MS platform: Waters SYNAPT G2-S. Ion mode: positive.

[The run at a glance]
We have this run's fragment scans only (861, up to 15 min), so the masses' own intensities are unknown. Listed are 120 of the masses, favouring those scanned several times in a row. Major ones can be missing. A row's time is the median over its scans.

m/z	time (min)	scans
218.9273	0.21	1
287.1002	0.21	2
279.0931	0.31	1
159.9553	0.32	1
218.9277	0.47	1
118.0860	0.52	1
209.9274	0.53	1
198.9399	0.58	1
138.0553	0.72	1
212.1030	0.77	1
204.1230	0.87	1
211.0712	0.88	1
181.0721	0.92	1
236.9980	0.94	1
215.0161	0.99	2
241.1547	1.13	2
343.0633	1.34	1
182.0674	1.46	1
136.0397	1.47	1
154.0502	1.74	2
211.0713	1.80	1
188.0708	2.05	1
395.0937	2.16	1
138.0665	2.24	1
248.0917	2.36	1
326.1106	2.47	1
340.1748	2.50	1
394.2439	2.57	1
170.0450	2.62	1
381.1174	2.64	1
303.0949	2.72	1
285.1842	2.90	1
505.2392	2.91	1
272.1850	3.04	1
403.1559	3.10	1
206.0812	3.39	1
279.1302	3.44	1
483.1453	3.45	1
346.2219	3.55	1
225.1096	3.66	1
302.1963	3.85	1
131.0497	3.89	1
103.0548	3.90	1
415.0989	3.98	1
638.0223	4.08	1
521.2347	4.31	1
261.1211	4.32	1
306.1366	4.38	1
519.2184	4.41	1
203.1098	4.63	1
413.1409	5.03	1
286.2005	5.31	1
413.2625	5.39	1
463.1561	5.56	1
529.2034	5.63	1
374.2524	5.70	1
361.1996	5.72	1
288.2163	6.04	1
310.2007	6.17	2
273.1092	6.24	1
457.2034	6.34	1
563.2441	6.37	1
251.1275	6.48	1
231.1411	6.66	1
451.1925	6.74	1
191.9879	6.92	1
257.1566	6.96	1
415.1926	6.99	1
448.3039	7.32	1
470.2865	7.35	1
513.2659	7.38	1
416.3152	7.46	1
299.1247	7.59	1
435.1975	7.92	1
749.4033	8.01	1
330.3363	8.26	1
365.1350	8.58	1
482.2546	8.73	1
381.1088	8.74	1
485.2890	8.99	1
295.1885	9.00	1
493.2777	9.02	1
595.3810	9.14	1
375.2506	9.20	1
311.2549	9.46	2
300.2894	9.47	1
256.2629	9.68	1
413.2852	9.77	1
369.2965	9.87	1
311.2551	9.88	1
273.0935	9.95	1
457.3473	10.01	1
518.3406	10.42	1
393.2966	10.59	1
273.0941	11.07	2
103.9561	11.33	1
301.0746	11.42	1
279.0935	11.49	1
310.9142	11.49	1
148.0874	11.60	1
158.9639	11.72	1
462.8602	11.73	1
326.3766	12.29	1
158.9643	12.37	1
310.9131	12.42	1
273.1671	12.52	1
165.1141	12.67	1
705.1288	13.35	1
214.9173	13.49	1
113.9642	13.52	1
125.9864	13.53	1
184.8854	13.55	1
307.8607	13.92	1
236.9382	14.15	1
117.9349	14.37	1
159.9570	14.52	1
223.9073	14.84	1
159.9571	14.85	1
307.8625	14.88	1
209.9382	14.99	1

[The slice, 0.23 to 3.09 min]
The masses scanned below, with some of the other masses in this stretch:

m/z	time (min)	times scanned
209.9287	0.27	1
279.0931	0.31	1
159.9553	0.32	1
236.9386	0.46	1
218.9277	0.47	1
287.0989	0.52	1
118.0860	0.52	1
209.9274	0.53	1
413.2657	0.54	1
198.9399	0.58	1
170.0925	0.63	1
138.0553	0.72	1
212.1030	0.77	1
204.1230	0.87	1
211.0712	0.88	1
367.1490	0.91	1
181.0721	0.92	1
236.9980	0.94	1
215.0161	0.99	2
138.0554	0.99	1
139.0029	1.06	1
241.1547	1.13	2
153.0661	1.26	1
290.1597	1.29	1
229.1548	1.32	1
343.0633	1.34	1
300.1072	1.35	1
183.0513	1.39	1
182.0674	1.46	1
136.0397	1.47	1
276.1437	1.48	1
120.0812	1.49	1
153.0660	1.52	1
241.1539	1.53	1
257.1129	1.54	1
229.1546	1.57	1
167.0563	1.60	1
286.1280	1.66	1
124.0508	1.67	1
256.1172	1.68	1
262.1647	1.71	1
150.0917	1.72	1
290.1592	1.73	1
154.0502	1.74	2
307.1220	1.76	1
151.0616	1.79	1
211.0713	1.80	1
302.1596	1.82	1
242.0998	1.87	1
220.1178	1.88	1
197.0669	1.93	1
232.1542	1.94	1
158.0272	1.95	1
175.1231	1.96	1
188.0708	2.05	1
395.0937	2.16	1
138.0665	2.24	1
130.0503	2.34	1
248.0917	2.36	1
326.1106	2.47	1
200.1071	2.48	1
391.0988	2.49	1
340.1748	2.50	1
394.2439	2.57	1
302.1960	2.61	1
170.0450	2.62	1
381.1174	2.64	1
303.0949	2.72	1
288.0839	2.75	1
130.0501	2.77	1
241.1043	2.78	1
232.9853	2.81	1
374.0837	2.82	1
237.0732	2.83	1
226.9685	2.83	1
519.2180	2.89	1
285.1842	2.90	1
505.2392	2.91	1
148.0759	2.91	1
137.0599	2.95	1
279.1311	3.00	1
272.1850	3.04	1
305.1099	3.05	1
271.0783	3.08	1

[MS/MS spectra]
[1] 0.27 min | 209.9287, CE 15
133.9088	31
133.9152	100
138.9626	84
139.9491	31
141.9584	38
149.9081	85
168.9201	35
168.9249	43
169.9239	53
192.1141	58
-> Reads as inorganic or metal-containing ion. This scan alone may not settle the call. The spectrum may be mixed.

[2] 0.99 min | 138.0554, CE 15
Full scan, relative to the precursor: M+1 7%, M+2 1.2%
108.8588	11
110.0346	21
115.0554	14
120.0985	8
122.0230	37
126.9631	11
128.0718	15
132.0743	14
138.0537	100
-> Best ion formula, uncertain: C7H8NO2+. This scan alone may not settle the call.

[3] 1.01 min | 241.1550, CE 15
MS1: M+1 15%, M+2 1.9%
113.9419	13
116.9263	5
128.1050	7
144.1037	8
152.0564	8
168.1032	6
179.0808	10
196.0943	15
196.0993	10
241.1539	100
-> Best ion formula, uncertain: C12H21N2O3+. This scan alone may not settle the call.

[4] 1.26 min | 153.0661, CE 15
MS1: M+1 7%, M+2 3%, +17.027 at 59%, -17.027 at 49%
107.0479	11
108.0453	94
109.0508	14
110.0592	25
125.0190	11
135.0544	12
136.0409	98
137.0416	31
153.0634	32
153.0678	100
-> Ion formula C7H9N2O2+; adduct and structure open. This scan alone may not settle the call.

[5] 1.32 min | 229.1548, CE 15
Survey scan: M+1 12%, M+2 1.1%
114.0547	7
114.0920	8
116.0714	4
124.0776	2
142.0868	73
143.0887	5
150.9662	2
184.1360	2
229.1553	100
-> [M]+ of C11H21N2O3; best candidate, uncertain: Tmap, CC(C(=O)N1CCCC1C(=O)[O-])[N+](C)(C)C.
Structure candidates, most likely first:
0.64 Tmap, CC(C(=O)N1CCCC1C(=O)[O-])[N+](C)(C)C as [M]+
0.03 C[N+](C)(C)CCC(=O)N1CCCC1C(=O)O as [M]+ (in silico)
0.33 none of these
Annotated peaks:
229.1553: C11H21N2O3+ (precursor)
142.0868: C7H12NO2+ (loss of C4H9NO)
116.0714: C5H10NO2+
114.0920: C6H12NO+
114.0547: C5H8NO2+

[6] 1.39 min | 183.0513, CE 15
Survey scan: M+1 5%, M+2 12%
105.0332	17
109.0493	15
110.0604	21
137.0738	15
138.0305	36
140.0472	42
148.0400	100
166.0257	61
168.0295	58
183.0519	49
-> Ion C6H7N4O3+, likely [M+H]+ of C6H6N4O3; structure open. Much of the strong signal is not assigned to this ion.

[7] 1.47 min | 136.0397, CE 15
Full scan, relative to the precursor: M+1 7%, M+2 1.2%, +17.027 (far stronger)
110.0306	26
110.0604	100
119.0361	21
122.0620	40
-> Ion formula C7H6NO2+; adduct and structure open. Another ion of the same compound would help confirm this. Much of the strong signal is not assigned to this ion.

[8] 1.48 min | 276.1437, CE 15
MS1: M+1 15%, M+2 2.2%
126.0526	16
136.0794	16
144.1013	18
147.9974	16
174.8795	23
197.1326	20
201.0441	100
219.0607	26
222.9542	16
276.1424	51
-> Mass differences fit C5H8O4 to 144.1013.

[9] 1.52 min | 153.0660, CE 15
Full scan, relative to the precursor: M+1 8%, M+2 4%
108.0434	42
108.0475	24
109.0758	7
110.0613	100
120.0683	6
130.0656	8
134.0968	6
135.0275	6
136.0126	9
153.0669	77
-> Tentatively N1-Methyl-2-pyridone-5-carboxamide, Cn1cc(C(N)=O)ccc1=O or a related isomer (C7H8N2O2, [M+H]+). This scan alone may not settle the call.
Structure candidates for C7H8N2O2 [M+H]+, most likely first:
0.43 N1-Methyl-2-pyridone-5-carboxamide, Cn1cc(C(N)=O)ccc1=O
0.57 none of these
Annotated peaks:
153.0669: C7H9N2O2+ (precursor)
110.0613: C6H8NO+ (loss of HNCO)
109.0758: C6H9N2+ (loss of CO2)
108.0434: C6H6NO+ (loss of CH3NO)

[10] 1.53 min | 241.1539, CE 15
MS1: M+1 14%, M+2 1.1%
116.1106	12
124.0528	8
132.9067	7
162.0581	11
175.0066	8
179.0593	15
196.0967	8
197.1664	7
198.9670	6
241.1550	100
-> Best ion formula, uncertain: C12H21N2O3+. This scan alone may not settle the call.

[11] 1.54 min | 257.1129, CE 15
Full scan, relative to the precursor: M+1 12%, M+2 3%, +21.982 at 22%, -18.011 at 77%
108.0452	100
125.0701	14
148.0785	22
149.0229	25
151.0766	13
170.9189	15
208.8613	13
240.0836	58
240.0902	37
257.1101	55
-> Best ion formula, uncertain: C11H17N2O5+.

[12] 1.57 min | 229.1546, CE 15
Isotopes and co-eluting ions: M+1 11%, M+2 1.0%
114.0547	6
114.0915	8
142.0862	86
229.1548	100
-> [M+H]+ of C11H20N2O3; best candidate, uncertain: Tmap, CC(C(=O)N1CCCC1C(=O)[O-])[N+](C)(C)C. This scan alone may not settle the call.
Structure candidates for C11H20N2O3 [M+H]+, most likely first:
0.67 Tmap, CC(C(=O)N1CCCC1C(=O)[O-])[N+](C)(C)C
0.33 none of these
Annotated peaks:
229.1548: C11H21N2O3+ (precursor)
142.0862: C7H12NO2+ (loss of C4H9NO)
114.0915: C6H12NO+
114.0547: C5H8NO2+

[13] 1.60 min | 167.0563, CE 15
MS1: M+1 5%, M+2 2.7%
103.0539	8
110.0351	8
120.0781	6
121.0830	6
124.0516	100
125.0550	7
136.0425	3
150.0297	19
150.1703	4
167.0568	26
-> Ion C6H7N4O2+, likely [M+H]+ of C6H6N4O2; structure open. This scan alone may not settle the call.
Annotated peaks:
167.0568: C6H7N4O2+ (precursor)
150.0297: C6H4N3O2+ (loss of NH3)
124.0516: C5H6N3O+ (loss of HNCO)
110.0351: C4H4N3O+ (loss of C2H3NO)

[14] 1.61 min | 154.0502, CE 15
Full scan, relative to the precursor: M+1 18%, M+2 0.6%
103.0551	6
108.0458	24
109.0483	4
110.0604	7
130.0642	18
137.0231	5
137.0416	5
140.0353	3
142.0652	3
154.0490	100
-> Best ion formula, uncertain: C7H8NO3+.
Structure candidates for C7H7NO3 [M+H]+, most likely first:
0.17 5-hydroxy-6-methylpyridine-3-carboxylic acid, Cc1ncc(C(=O)O)cc1O
0.03 3-amino-5-hydroxybenzoic acid, Nc1cc(O)cc(C(=O)O)c1
0.80 none of these
Annotated peaks:
154.0490: C7H8NO3+ (precursor)
140.0353: C6H6NO3+ (loss of CH2)
137.0231: C7H5O3+ (loss of NH3)
110.0604: C6H8NO+ (loss of CO2)
108.0458: C6H6NO+ (loss of CH2O2)

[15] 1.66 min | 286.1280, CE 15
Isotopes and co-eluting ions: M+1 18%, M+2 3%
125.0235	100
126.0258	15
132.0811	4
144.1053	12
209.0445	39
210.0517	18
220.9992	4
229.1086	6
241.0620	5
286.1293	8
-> Best ion formula, uncertain: C13H20NO6+.
Annotated peaks:
286.1293: C13H20NO6+ (precursor)
229.1086: C11H17O5+ (loss of C2H3NO)
209.0445: C10H9O5+
125.0235: C6H5O3+

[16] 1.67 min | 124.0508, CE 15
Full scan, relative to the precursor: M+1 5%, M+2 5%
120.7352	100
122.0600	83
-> Best ion formula, uncertain: C5H6N3O+. Possibly formed in the source. Much of the strong signal is not assigned to this ion.

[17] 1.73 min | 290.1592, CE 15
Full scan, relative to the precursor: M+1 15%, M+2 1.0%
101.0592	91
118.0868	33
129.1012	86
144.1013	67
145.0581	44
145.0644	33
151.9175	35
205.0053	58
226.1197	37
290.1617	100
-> Best ion formula, uncertain: C13H24NO6+. This scan alone may not settle the call.

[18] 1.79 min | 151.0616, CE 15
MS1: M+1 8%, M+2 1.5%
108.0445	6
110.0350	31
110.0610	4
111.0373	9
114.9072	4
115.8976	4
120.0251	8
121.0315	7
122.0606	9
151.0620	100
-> Best ion formula, uncertain: C6H7N4O+.

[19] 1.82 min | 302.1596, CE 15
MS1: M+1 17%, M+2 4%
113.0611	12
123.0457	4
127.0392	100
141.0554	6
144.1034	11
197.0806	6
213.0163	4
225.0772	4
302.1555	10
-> Best ion formula, uncertain: C14H24NO6+. This scan alone may not settle the call.
Annotated peaks:
225.0772: C11H13O5+
197.0806: C10H13O4+
144.1034: C7H14NO2+
141.0554: C7H9O3+
127.0392: C6H7O3+
113.0611: C6H9O2+

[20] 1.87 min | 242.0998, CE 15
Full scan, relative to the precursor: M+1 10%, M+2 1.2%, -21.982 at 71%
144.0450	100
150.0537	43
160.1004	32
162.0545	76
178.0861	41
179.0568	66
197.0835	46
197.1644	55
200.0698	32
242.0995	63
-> Ion formula C9H17NNaO5+; adduct and structure open. Another ion of the same compound would help confirm this. Much of the strong signal is not assigned to this ion.

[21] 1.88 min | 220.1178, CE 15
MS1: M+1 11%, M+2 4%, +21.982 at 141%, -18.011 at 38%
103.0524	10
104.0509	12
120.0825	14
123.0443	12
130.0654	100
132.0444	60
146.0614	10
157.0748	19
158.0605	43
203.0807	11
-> Likely pantothenic acid, CC(C)(CO)C(O)C(=O)NCCC(=O)O (C9H17NO5, [M+H]+).
Structure candidates for C9H17NO5 [M+H]+, most likely first:
0.77 pantothenic acid, CC(C)(CO)C(O)C(=O)NCCC(=O)O
0.03 3-[(2,4-dihydroxy-4-methylpentanoyl)amino]propanoic acid, CC(C)(O)CC(O)C(=O)NCCC(=O)O
0.20 none of these
Annotated peaks:
132.0444: C8H6NO+
130.0654: C9H8N+
123.0443: C7H7O2+
104.0509: C7H6N+

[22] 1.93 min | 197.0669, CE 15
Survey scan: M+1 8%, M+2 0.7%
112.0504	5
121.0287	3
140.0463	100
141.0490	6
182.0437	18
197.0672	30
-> [M+H]+ of C7H8N4O3; best candidate, uncertain: 1,7-dimethyluric acid, Cn1c(=O)[nH]c2[nH]c(=O)n(C)c2c1=O. Likely class: Imidazopyrimidines.
Structure candidates for C7H8N4O3 [M+H]+, most likely first:
0.59 1,7-dimethyluric acid, Cn1c(=O)[nH]c2[nH]c(=O)n(C)c2c1=O
0.03 6,8-dihydroxy-3,7-dimethylpurin-2-one, Cn1c(=O)[nH]c(=O)c2c1[nH]c(=O)n2C
0.38 none of these
Annotated peaks:
197.0672: C7H9N4O3+ (precursor)
140.0463: C5H6N3O2+ (loss of C2H3NO)
112.0504: C4H6N3O+ (loss of C3H3NO2)

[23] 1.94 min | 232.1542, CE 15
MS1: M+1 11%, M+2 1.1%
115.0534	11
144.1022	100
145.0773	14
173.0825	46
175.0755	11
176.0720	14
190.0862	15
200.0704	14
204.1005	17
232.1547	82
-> Best ion formula, uncertain: C11H22NO4+.
Annotated peaks:
232.1547: C11H22NO4+ (precursor)
173.0825: C8H13O4+ (loss of C3H9N)
144.1022: C7H14NO2+ (loss of C4H8O2)
115.0534: C9H7+

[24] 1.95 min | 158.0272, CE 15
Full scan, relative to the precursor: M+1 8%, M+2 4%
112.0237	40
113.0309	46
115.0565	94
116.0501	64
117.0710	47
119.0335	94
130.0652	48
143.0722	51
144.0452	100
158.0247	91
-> Unknown.

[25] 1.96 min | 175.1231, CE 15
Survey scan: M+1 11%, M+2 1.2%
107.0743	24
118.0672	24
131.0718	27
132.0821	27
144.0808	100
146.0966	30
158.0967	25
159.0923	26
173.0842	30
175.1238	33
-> Best ion formula, uncertain: C11H15N2+.
Structure candidates for C11H14N2 [M+H]+, most likely first:
0.13 3a-methyl-2,3,4,8b-tetrahydro-1H-pyrrolo[2,3-b]indole, CC12NCCC1c1ccccc1N2
0.87 none of these
Annotated peaks:
175.1238: C11H15N2+ (precursor)
159.0923: C10H11N2+ (loss of CH4)
158.0967: C11H12N+ (loss of NH3)
146.0966: C10H12N+ (loss of CH3N)
144.0808: C10H10N+ (loss of CH5N)
132.0821: C9H10N+ (loss of C2H5N)

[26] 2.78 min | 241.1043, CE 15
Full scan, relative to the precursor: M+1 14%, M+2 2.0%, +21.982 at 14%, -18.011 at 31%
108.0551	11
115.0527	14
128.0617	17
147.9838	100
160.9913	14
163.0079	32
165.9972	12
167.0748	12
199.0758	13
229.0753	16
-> Unassigned.

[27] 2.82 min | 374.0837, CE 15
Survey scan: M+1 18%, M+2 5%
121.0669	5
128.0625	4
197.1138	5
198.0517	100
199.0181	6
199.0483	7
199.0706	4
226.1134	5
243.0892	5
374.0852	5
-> Candidate ion formulas, none certain: C14H20N3O5S2+, score 0.10. Mass differences fit C6H8O6 to 198.0517.

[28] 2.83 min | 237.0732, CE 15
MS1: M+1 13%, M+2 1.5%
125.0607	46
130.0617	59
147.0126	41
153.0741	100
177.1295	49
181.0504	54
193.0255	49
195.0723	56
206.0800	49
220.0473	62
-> Candidate ion formulas, none certain: C6H14N4O4P+, score 0.13. Mass differences fit NH3 to 220.0473. Fragments with one fitting formula: 125.0607 C7H9O2+.

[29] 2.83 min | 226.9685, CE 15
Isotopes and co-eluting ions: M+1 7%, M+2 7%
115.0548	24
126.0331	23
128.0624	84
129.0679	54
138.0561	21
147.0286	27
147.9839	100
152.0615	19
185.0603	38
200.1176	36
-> No annotation.

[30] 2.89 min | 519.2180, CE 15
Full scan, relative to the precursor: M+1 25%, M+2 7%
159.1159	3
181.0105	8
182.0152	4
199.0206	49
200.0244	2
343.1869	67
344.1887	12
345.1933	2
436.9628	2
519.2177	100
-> Ion C25H36NaO10+, likely [M+Na]+ of C25H36O10; structure open.
Annotated peaks:
519.2177: C25H36NaO10+ (precursor)
343.1869: C19H28NaO4+
199.0206: C6H8NaO6+
181.0105: C6H6NaO5+

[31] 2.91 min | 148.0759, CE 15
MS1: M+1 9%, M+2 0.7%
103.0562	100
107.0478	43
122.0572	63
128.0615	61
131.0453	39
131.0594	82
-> Ion formula C9H10NO+; adduct and structure open. Much of the strong signal is not assigned to this ion.

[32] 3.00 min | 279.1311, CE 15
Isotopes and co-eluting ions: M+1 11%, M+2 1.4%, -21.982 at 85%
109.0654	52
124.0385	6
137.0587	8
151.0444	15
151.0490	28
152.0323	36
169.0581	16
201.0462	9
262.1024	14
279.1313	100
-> Best ion formula, uncertain: C12H20N2NaO4+. Likely class: Carboxylic acids and derivatives.
Annotated peaks:
279.1313: C12H20N2NaO4+ (precursor)
169.0581: C5H10N2NaO3+
152.0323: C5H7NNaO3+
124.0385: C6H6NO2+
109.0654: C7H9O+

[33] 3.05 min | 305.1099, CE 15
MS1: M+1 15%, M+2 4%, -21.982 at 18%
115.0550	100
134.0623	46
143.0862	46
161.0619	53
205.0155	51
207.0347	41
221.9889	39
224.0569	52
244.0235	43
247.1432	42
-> Fragments with one fitting formula: 115.0550 C9H7+.

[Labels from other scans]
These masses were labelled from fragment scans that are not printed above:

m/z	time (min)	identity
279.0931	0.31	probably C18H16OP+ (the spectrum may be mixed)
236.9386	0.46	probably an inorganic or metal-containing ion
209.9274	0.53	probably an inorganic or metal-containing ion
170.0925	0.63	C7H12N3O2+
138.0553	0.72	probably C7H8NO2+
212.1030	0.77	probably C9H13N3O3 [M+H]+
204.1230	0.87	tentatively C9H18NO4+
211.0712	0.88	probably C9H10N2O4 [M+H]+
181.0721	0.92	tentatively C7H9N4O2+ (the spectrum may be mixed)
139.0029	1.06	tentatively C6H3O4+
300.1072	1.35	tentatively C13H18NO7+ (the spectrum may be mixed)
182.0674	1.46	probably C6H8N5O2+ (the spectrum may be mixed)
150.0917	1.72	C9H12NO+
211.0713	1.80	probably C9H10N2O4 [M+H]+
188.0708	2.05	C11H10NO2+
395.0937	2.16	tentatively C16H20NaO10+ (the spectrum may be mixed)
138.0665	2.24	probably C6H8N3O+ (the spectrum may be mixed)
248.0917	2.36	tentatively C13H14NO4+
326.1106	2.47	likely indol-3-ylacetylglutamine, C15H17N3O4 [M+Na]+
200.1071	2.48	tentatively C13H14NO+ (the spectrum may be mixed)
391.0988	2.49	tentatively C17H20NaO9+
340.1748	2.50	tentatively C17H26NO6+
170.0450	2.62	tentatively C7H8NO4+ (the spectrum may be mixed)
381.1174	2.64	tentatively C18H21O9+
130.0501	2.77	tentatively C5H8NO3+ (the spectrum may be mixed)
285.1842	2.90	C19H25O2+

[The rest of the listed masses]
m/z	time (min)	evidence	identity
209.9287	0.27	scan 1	probably an inorganic or metal-containing ion
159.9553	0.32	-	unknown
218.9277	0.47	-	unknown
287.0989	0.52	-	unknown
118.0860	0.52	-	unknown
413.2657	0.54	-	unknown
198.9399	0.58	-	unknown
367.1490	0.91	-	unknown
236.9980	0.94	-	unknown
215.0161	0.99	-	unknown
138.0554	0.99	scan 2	tentatively C7H8NO2+
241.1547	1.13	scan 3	tentatively C12H21N2O3+
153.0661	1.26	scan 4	probably C7H9N2O2+
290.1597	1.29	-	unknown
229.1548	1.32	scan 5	tentatively Tmap, C11H21N2O3 [M]+
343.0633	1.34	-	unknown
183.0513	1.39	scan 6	probably C6H6N4O3 [M+H]+ (the spectrum may be mixed)
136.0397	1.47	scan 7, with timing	probably [M+H-NH3]+ of the molecule that gives 153.0660 (tentatively N1-Methyl-2-pyridone-5-carboxamide or an isomer)
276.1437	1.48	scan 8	unknown
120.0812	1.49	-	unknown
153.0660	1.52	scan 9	tentatively N1-Methyl-2-pyridone-5-carboxamide or an isomer, C7H8N2O2 [M+H]+
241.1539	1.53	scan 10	tentatively C12H21N2O3+
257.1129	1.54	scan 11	tentatively C11H17N2O5+
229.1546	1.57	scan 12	tentatively Tmap, C11H20N2O3 [M+H]+
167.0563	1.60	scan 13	probably C6H6N4O2 [M+H]+
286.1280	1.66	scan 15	tentatively C13H20NO6+
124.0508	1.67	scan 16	tentatively C5H6N3O+ (the spectrum may be mixed)
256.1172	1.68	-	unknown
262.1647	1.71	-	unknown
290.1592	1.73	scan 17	tentatively C13H24NO6+
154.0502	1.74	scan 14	tentatively C7H8NO3+
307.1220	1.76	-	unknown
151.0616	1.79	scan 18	tentatively C6H7N4O+
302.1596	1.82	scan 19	tentatively C14H24NO6+
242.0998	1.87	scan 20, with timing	probably [M+Na]+ of the molecule that gives 220.1178 (likely pantothenic acid)
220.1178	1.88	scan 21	likely pantothenic acid, C9H17NO5 [M+H]+
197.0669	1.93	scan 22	tentatively 1,7-dimethyluric acid, C7H8N4O3 [M+H]+
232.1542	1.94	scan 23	tentatively C11H22NO4+
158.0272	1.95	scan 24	unknown
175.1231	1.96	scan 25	tentatively C11H15N2+
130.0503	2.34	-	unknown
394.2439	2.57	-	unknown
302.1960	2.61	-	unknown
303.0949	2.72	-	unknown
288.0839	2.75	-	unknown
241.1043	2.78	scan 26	unknown
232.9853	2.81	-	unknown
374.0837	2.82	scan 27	unknown
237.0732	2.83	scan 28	unknown
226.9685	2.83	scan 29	unknown
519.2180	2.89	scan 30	probably C25H36O10 [M+Na]+
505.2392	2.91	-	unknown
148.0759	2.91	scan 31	probably C9H10NO+ (the spectrum may be mixed)
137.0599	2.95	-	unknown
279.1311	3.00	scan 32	tentatively C12H20N2NaO4+
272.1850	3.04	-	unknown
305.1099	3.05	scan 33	unknown
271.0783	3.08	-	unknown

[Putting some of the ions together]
- At 1.52 min, 2 masses probably come from one molecule, tentatively N1-Methyl-2-pyridone-5-carboxamide or an isomer (C7H8N2O2): 153.0660 [M+H]+ and 136.0397 [M+H-NH3]+.
- At 1.88 min, 2 masses probably come from one molecule, likely pantothenic acid (C9H17NO5): 220.1178 [M+H]+ and 242.0998 [M+Na]+.